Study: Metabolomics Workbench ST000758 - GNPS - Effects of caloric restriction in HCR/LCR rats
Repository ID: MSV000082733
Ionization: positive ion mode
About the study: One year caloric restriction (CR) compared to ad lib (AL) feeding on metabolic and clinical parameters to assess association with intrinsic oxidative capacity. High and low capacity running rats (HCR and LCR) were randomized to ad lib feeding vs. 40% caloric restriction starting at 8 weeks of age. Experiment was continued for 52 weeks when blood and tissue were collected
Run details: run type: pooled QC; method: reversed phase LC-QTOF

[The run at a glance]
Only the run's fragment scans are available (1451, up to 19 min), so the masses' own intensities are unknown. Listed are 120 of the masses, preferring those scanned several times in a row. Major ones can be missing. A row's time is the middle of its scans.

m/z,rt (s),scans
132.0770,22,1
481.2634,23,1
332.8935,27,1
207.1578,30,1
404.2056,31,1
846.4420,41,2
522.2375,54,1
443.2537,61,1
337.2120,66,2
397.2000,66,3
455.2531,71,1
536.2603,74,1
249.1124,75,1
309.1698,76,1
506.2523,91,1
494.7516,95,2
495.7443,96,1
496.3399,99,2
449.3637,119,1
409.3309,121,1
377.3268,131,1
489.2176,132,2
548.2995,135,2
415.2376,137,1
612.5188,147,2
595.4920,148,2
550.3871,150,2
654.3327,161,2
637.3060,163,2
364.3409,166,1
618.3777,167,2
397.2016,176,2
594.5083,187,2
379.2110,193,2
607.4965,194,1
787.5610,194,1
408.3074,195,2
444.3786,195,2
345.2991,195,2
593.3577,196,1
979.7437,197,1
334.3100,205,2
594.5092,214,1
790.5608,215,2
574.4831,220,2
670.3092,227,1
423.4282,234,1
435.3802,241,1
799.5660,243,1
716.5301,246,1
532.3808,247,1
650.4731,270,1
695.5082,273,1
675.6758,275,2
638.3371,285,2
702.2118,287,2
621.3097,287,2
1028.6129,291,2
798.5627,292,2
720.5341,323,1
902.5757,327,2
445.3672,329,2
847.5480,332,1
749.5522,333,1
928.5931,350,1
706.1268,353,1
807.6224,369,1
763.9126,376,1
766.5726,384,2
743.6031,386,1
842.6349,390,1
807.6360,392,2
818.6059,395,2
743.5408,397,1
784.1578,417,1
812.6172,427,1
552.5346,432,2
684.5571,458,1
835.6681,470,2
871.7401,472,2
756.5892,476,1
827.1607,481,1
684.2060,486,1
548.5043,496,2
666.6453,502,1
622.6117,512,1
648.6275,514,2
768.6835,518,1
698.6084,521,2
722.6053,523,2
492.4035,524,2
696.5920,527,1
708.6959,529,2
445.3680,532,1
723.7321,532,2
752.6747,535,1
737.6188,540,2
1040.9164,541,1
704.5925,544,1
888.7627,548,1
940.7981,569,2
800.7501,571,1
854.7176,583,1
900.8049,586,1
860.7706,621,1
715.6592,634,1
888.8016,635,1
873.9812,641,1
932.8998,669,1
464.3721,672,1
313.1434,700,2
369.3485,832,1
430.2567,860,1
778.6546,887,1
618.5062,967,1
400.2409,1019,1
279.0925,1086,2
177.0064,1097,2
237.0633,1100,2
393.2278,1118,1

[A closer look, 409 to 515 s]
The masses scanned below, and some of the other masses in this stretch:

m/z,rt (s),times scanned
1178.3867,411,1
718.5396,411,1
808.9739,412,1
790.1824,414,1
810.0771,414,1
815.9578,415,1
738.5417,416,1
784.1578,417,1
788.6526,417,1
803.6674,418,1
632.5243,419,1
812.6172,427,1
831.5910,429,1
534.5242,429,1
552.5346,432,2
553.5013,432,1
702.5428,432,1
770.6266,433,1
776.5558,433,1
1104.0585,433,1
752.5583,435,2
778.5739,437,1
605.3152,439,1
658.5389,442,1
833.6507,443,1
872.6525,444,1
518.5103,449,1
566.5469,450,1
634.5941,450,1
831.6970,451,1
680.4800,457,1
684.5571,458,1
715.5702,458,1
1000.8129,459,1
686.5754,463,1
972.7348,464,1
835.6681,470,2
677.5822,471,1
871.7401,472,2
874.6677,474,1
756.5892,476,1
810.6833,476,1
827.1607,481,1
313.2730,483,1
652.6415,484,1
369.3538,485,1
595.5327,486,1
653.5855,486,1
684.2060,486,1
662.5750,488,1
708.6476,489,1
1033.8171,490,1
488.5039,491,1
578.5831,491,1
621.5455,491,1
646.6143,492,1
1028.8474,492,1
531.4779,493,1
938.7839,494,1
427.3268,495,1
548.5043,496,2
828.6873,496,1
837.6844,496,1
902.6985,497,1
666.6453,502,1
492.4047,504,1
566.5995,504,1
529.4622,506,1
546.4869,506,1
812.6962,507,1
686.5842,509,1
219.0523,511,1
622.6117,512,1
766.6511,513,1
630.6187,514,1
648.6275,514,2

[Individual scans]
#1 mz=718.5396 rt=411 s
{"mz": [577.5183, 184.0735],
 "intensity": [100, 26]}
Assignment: The ion is C39H77NO8P+. Likely class: Glycerophospholipids.
Peaks: 184.0735: C5H15NO4P+; 577.5183: C37H69O4+

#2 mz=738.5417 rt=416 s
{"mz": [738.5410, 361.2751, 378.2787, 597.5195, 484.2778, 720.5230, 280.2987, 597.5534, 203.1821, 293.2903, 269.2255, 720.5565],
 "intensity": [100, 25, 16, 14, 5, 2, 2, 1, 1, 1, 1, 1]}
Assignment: Likely formula C42H76NO7P ([M+H]+, ion C42H77NO7P+). Likely class: Glycerophospholipids.
Peaks: 280.2987: C19H38N+; 361.2751: C23H37O3+; 738.5410: C42H77NO7P+ (precursor)

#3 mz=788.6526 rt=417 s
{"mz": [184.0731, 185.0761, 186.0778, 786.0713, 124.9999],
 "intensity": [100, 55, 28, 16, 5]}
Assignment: Lipid: PC O-37:1 (C45H90NO7P, [M+H]+). Only the total of carbons and double bonds is known.
Peaks: 124.9999: C2H6O4P+; 184.0731: C5H15NO4P+

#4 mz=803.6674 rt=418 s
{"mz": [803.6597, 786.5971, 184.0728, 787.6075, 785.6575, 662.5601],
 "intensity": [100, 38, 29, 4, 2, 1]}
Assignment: Tentative composition C45H92N2O7P+.

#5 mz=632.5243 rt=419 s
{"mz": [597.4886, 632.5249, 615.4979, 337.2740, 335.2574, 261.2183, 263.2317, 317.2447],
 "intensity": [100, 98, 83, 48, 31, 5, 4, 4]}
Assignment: Likely formula C39H66O5 ([M+NH4]+, ion C39H70NO5+). Likely class: Glycerolipids.
Peaks: 335.2574: C21H35O3+; 337.2740: C21H37O3+; 597.4886: C39H65O4+ loss of H2O + NH3; 615.4979: C39H67O5+ loss of NH3; 632.5249: C39H70NO5+ (precursor)

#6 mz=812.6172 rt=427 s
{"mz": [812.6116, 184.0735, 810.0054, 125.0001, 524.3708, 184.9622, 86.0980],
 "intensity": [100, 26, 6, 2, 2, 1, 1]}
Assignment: phosphatidylcholine; PC 38:3; C46H86NO8P; [M+H]+.
Peaks: 125.0001: C2H6O4P+; 184.0735: C5H15NO4P+; 524.3708: C26H55NO7P+; 812.6116: C46H87NO8P+ (precursor)

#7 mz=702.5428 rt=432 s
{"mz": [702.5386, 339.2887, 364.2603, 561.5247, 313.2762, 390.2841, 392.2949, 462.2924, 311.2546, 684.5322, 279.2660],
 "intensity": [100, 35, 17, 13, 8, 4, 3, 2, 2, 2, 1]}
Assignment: Level 3: C39H76NO7P | [M+H]+ | PE O-34:2 or isomer. Only the total of carbons and double bonds is known.
Peaks: 313.2762: C22H35N+•; 339.2887: C21H39O3+; 364.2603: C18H39NO4P+; 561.5247: C37H69O3+; 702.5386: C39H77NO7P+ (precursor)

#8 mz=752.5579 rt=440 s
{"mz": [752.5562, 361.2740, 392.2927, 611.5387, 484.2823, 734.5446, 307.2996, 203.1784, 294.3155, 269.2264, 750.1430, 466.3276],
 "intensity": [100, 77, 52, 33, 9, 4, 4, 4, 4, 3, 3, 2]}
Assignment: Lipid PE O-38:5 (C43H78NO7P, [M+H]+); chains and positions are not fixed.
Peaks: 294.3155: C20H40N+; 307.2996: C21H39O+; 361.2740: C23H37O3+; 392.2927: C20H43NO4P+; 484.2823: C25H43NO6P+; 611.5387: C41H71O3+; 752.5562: C43H79NO7P+ (precursor)

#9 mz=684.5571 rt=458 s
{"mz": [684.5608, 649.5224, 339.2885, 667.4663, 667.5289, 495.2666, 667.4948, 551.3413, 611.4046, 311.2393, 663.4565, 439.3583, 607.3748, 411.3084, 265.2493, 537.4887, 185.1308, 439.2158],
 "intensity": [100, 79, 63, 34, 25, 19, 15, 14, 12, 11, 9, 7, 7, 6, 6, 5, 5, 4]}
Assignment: Likely formula C43H70O5 ([M+NH4]+, ion C43H74NO5+). Likely class: Glycerolipids.
Peaks: 339.2885: C21H39O3+; 439.3583: C30H47O2+; 537.4887: C34H65O4+; 649.5224: C43H69O4+ loss of H2O + NH3; 667.5289: C43H71O5+ loss of NH3; 684.5608: C43H74NO5+ (precursor)

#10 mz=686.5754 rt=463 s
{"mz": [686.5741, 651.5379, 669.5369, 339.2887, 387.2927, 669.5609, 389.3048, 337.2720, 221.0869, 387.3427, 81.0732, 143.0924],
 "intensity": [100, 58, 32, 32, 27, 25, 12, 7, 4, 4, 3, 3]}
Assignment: The ion is C43H76NO5+. Likely class: Glycerolipids.
Peaks: 339.2887: C21H39O3+; 389.3048: C25H41O3+; 651.5379: C43H71O4+ loss of H2O + NH3; 686.5741: C43H76NO5+ (precursor)

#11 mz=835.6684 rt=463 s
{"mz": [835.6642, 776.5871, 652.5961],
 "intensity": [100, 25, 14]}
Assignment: Tentative composition C47H93N2NaO6P+. This scan alone may not settle the call.

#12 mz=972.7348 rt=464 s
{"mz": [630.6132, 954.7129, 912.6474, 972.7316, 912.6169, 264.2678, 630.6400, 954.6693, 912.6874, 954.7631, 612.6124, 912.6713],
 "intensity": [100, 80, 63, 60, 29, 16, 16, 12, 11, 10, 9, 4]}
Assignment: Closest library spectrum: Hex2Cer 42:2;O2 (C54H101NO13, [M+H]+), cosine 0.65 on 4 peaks; too weak to name it.

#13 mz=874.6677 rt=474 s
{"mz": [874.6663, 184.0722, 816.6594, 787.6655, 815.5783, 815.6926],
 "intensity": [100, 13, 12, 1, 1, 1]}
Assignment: Lipid: PC O-44:7 (C52H92NO7P, [M+H]+). Sum composition; the individual chains are not resolved.
Peaks: 816.6594: C50H91NO5P+ loss of C2H2O2; 874.6663: C52H93NO7P+ (precursor)

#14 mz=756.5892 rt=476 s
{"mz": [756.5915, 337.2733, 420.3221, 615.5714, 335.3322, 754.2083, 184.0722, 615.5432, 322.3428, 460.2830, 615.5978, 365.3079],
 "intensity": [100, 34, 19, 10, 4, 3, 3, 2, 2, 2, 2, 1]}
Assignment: The ion is C43H83NO7P+. Likely class: Glycerophospholipids.
Peaks: 335.3322: C23H43O+; 337.2733: C21H37O3+; 420.3221: C22H47NO4P+; 460.2830: C23H43NO6P+; 615.5714: C41H75O3+; 756.5915: C43H83NO7P+ (precursor)

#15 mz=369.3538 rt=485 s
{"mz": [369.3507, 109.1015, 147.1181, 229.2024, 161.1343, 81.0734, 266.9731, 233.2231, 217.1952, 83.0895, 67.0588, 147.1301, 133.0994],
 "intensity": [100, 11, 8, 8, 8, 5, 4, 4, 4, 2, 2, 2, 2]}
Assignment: The ion is C27H45+. Possibly formed in the source.

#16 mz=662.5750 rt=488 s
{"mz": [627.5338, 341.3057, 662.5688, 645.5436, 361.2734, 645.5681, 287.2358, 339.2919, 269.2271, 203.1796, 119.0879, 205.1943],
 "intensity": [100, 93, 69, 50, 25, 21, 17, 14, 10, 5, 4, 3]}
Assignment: The ion is C41H76NO5+. Likely class: Glycerolipids.
Peaks: 203.1796: C15H23+; 269.2271: C20H29+; 287.2358: C20H31O+; 339.2919: C24H37N+•; 341.3057: C21H41O3+; 361.2734: C23H37O3+; 627.5338: C41H71O4+ loss of H2O + NH3; 645.5436: C41H73O5+ loss of NH3; 645.5681: C41H75NO4+•; 662.5688: C41H76NO5+ (precursor)

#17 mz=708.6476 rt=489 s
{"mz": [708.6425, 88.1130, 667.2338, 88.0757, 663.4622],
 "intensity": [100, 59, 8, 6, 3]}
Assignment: Low-mass fragments fit 88.1130 C5H14N+, 88.0757 C4H10NO+. Formula candidates: C44H86NO5+ 0.40.

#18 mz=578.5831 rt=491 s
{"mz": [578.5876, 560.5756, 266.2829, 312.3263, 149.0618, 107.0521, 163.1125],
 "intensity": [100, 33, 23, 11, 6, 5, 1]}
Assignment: The ion is C38H76NO2+.
Peaks: 163.1125: C11H15O+; 312.3263: C20H42NO+; 560.5756: C38H74NO+ loss of H2O; 578.5876: C38H76NO2+ (precursor)

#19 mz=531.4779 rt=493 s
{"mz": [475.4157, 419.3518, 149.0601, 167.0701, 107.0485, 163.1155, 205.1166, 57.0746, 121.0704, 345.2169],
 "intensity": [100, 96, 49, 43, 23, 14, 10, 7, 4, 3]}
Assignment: [M+H]+ of C35H62O3; probably Irganox 1076, CCCCCCCCCCCCCCCCCCOC(=O)CCc1cc(C(C)(C)C)c(O)c(C(C)(C)C)c1 or a near isomer. Likely class: Fatty Acyls.
Peaks: 107.0485: C7H7O+; 149.0601: C9H9O2+; 167.0701: C9H11O3+; 419.3518: C27H47O3+; 475.4157: C31H55O3+ loss of C4H8

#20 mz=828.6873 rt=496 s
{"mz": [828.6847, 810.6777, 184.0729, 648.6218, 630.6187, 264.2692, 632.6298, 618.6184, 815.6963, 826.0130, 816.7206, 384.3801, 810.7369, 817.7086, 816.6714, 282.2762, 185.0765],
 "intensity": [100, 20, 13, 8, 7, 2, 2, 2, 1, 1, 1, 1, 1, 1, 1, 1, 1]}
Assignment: Level 3: PC O-40:2 | C48H94NO7P | [M+H]+.
Peaks: 184.0729: C5H15NO4P+; 264.2692: C18H34N+; 618.6184: C41H80NO2+; 630.6187: C42H80NO2+; 810.6777: C48H93NO6P+ loss of H2O; 828.6847: C48H95NO7P+ (precursor)

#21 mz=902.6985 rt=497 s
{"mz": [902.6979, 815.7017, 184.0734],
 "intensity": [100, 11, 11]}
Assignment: Tentative composition C54H97NO7P+.

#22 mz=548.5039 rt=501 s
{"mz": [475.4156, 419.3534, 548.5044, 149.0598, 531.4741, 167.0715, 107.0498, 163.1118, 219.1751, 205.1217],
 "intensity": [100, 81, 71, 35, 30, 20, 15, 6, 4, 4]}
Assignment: Comes out with scan 19, and together they fit one molecule, C35H62O3, as [M+H]+ there and [M+NH4]+ here. [M+NH4]+ of C35H62O3; probably Irganox 1076, CCCCCCCCCCCCCCCCCCOC(=O)CCc1cc(C(C)(C)C)c(O)c(C(C)(C)C)c1 or a near isomer. Likely class: Fatty Acyls.
Peaks: 107.0498: C7H7O+; 149.0598: C9H9O2+; 163.1118: C11H15O+; 419.3534: C27H47O3+; 475.4156: C31H55O3+ loss of C4H11N; 548.5044: C35H66NO3+ (precursor)
Chance of each structure for C35H62O3 [M+NH4]+: Irganox 1076, CCCCCCCCCCCCCCCCCCOC(=O)CCc1cc(C(C)(C)C)c(O)c(C(C)(C)C)c1, p=39%; octadecyl 3-(2,3-ditert-butyl-4-hydroxyphenyl)propanoate, CCCCCCCCCCCCCCCCCCOC(=O)CCc1ccc(O)c(C(C)(C)C)c1C(C)(C)C, p=3%; other, p=58%

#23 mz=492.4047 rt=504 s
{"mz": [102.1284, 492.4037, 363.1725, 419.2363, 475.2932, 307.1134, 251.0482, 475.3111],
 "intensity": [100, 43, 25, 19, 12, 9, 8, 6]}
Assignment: Tentative composition C30H54NO4+. This scan alone may not settle the call.

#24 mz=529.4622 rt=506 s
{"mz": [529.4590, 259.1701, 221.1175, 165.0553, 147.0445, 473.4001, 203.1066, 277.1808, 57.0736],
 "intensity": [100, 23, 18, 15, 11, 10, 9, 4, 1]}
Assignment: Tentatively CCCCCCCCCCCCCCCCCCOC(=O)C=Cc1cc(C(C)(C)C)c(O)c(C(C)(C)C)c1 or a related isomer (C35H60O3, [M+H]+).
Peaks: 147.0445: C9H7O2+; 165.0553: C9H9O3+; 203.1066: C13H15O2+; 221.1175: C13H17O3+; 259.1701: C17H23O2+; 277.1808: C17H25O3+; 473.4001: C31H53O3+ loss of C4H8; 529.4590: C35H61O3+ (precursor)

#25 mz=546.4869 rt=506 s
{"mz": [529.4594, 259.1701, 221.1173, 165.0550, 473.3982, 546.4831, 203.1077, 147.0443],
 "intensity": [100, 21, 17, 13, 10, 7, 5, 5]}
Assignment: Appears at about the same time as scan 24, and the two masses fit one molecule, C35H60O3, as [M+H]+ there and [M+NH4]+ here. The ion is then C35H64NO3+.
Peaks: 147.0443: C9H7O2+; 165.0550: C9H9O3+; 203.1077: C13H15O2+; 221.1173: C13H17O3+; 259.1701: C17H23O2+; 473.3982: C31H53O3+ loss of C4H11N; 529.4594: C35H61O3+ loss of NH3; 546.4831: C35H64NO3+ (precursor)

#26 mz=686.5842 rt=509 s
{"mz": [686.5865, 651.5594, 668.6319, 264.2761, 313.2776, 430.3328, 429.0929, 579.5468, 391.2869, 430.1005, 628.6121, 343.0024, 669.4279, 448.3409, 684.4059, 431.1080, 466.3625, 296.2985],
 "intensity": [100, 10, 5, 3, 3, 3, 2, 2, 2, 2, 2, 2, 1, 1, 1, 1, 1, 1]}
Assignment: The ion is C42H81KNO3+. This ion alone may not settle the call.

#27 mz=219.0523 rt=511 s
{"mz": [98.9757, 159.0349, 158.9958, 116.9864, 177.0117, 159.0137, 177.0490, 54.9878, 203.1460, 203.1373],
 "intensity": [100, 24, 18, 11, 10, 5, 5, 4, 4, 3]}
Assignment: Likely metal adduct ion.

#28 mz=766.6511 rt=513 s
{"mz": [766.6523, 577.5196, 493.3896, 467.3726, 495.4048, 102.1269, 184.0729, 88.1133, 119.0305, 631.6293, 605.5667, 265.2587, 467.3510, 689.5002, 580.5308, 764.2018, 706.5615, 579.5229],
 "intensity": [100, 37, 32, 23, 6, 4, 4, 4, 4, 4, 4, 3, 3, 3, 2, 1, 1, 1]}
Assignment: Tentative composition C46H88NO7+.
Peaks: 467.3726: C28H51O5+; 493.3896: C30H53O5+; 495.4048: C30H55O5+; 577.5196: C37H69O4+; 580.5308: C36H70NO4+; 605.5667: C43H73O+; 766.6523: C46H88NO7+ (precursor)

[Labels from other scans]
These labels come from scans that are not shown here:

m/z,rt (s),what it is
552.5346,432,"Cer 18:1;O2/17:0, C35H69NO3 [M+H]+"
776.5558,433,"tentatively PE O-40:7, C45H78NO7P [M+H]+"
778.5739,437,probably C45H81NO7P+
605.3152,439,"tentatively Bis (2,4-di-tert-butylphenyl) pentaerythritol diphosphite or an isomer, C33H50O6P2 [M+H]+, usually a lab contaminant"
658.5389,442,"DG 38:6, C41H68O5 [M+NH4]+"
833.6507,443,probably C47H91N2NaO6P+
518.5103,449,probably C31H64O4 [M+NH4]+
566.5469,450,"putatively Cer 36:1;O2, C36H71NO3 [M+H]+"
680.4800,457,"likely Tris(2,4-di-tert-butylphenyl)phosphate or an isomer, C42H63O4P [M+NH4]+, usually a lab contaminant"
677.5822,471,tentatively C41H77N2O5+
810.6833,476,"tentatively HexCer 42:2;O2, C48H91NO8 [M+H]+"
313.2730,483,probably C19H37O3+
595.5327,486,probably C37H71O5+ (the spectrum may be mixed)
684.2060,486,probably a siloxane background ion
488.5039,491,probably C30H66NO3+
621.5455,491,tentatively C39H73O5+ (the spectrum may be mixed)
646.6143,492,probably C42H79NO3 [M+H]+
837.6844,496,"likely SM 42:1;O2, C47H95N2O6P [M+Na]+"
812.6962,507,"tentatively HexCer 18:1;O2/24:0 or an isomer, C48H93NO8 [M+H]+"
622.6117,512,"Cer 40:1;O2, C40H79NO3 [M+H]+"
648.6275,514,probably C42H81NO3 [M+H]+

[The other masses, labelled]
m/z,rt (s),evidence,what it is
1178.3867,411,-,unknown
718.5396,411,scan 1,C39H77NO8P+
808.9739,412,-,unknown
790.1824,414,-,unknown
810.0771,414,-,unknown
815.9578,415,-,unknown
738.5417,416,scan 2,probably C42H76NO7P [M+H]+
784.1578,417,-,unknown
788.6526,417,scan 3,"PC O-37:1, C45H90NO7P [M+H]+"
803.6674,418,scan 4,tentatively C45H92N2O7P+
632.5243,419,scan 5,probably C39H66O5 [M+NH4]+
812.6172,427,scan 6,"PC 38:3, C46H86NO8P [M+H]+"
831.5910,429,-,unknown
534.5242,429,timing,probably [M+H-H2O]+ of the molecule that gives 552.5346 (Cer 18:1;O2/17:0)
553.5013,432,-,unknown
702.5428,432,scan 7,"tentatively PE O-34:2 or an isomer, C39H76NO7P [M+H]+"
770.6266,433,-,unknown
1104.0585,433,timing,probably [2M+H]+ of the molecule that gives 552.5346 (Cer 18:1;O2/17:0)
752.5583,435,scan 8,"PE O-38:5, C43H78NO7P [M+H]+"
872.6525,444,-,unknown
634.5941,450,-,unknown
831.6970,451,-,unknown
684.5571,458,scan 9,probably C43H70O5 [M+NH4]+
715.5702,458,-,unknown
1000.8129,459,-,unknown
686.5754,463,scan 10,C43H76NO5+
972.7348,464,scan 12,unknown
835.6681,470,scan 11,tentatively C47H93N2NaO6P+
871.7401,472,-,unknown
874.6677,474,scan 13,"PC O-44:7, C52H92NO7P [M+H]+"
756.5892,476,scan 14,C43H83NO7P+
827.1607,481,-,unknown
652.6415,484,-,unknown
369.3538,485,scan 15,probably C27H45+
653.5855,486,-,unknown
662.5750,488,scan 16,C41H76NO5+
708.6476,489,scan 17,unknown
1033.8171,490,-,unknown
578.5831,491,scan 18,C38H76NO2+
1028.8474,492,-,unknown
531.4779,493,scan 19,"likely Irganox 1076 or an isomer, C35H62O3 [M+H]+, usually a lab contaminant"
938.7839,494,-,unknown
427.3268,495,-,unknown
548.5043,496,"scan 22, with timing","probably [M+NH4]+ of the molecule that gives 531.4779 (likely Irganox 1076 or an isomer), usually a lab contaminant"
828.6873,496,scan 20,"PC O-40:2, C48H94NO7P [M+H]+"
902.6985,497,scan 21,tentatively C54H97NO7P+
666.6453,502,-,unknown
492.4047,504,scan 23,tentatively C30H54NO4+
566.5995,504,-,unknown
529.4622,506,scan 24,"tentatively CCCCCCCCCCCCCCCCCCOC(=O)C=Cc1cc(C(C)(C)C)c(O)c(C(C)(C)C)c1 or an isomer, C35H60O3 [M+H]+, usually a lab contaminant"
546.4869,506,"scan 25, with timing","probably [M+NH4]+ of the molecule that gives 529.4622 (C35H60O3), usually a lab contaminant"
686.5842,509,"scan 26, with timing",probably [M+K]+ of the molecule that gives 648.6275 (C42H81NO3)
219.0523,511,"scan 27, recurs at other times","probably a metal adduct ion (perhaps background, or a peak's tail)"
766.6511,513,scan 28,tentatively C46H88NO7+
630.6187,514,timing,probably [M+H-H2O]+ of the molecule that gives 648.6275 (C42H81NO3)

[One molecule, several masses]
- At 432 s, 3 masses probably come from one molecule, Cer 18:1;O2/17:0 (C35H69NO3): 552.5346 [M+H]+, 534.5242 [M+H-H2O]+ and 1104.0585 [2M+H]+.
- At 493 s, 2 masses probably come from one molecule, likely Irganox 1076 or an isomer (C35H62O3), usually a lab contaminant: 531.4779 [M+H]+ and 548.5043 [M+NH4]+.
- At 506 s, 2 masses probably come from one molecule, tentatively CCCCCCCCCCCCCCCCCCOC(=O)C=Cc1cc(C(C)(C)C)c(O)c(C(C)(C)C)c1 or an isomer (C35H60O3), usually a lab contaminant: 529.4622 [M+H]+ and 546.4869 [M+NH4]+.
- At 514 s, 3 masses probably come from one molecule, C42H81NO3: 648.6275 [M+H]+, 686.5842 [M+K]+ and 630.6187 [M+H-H2O]+.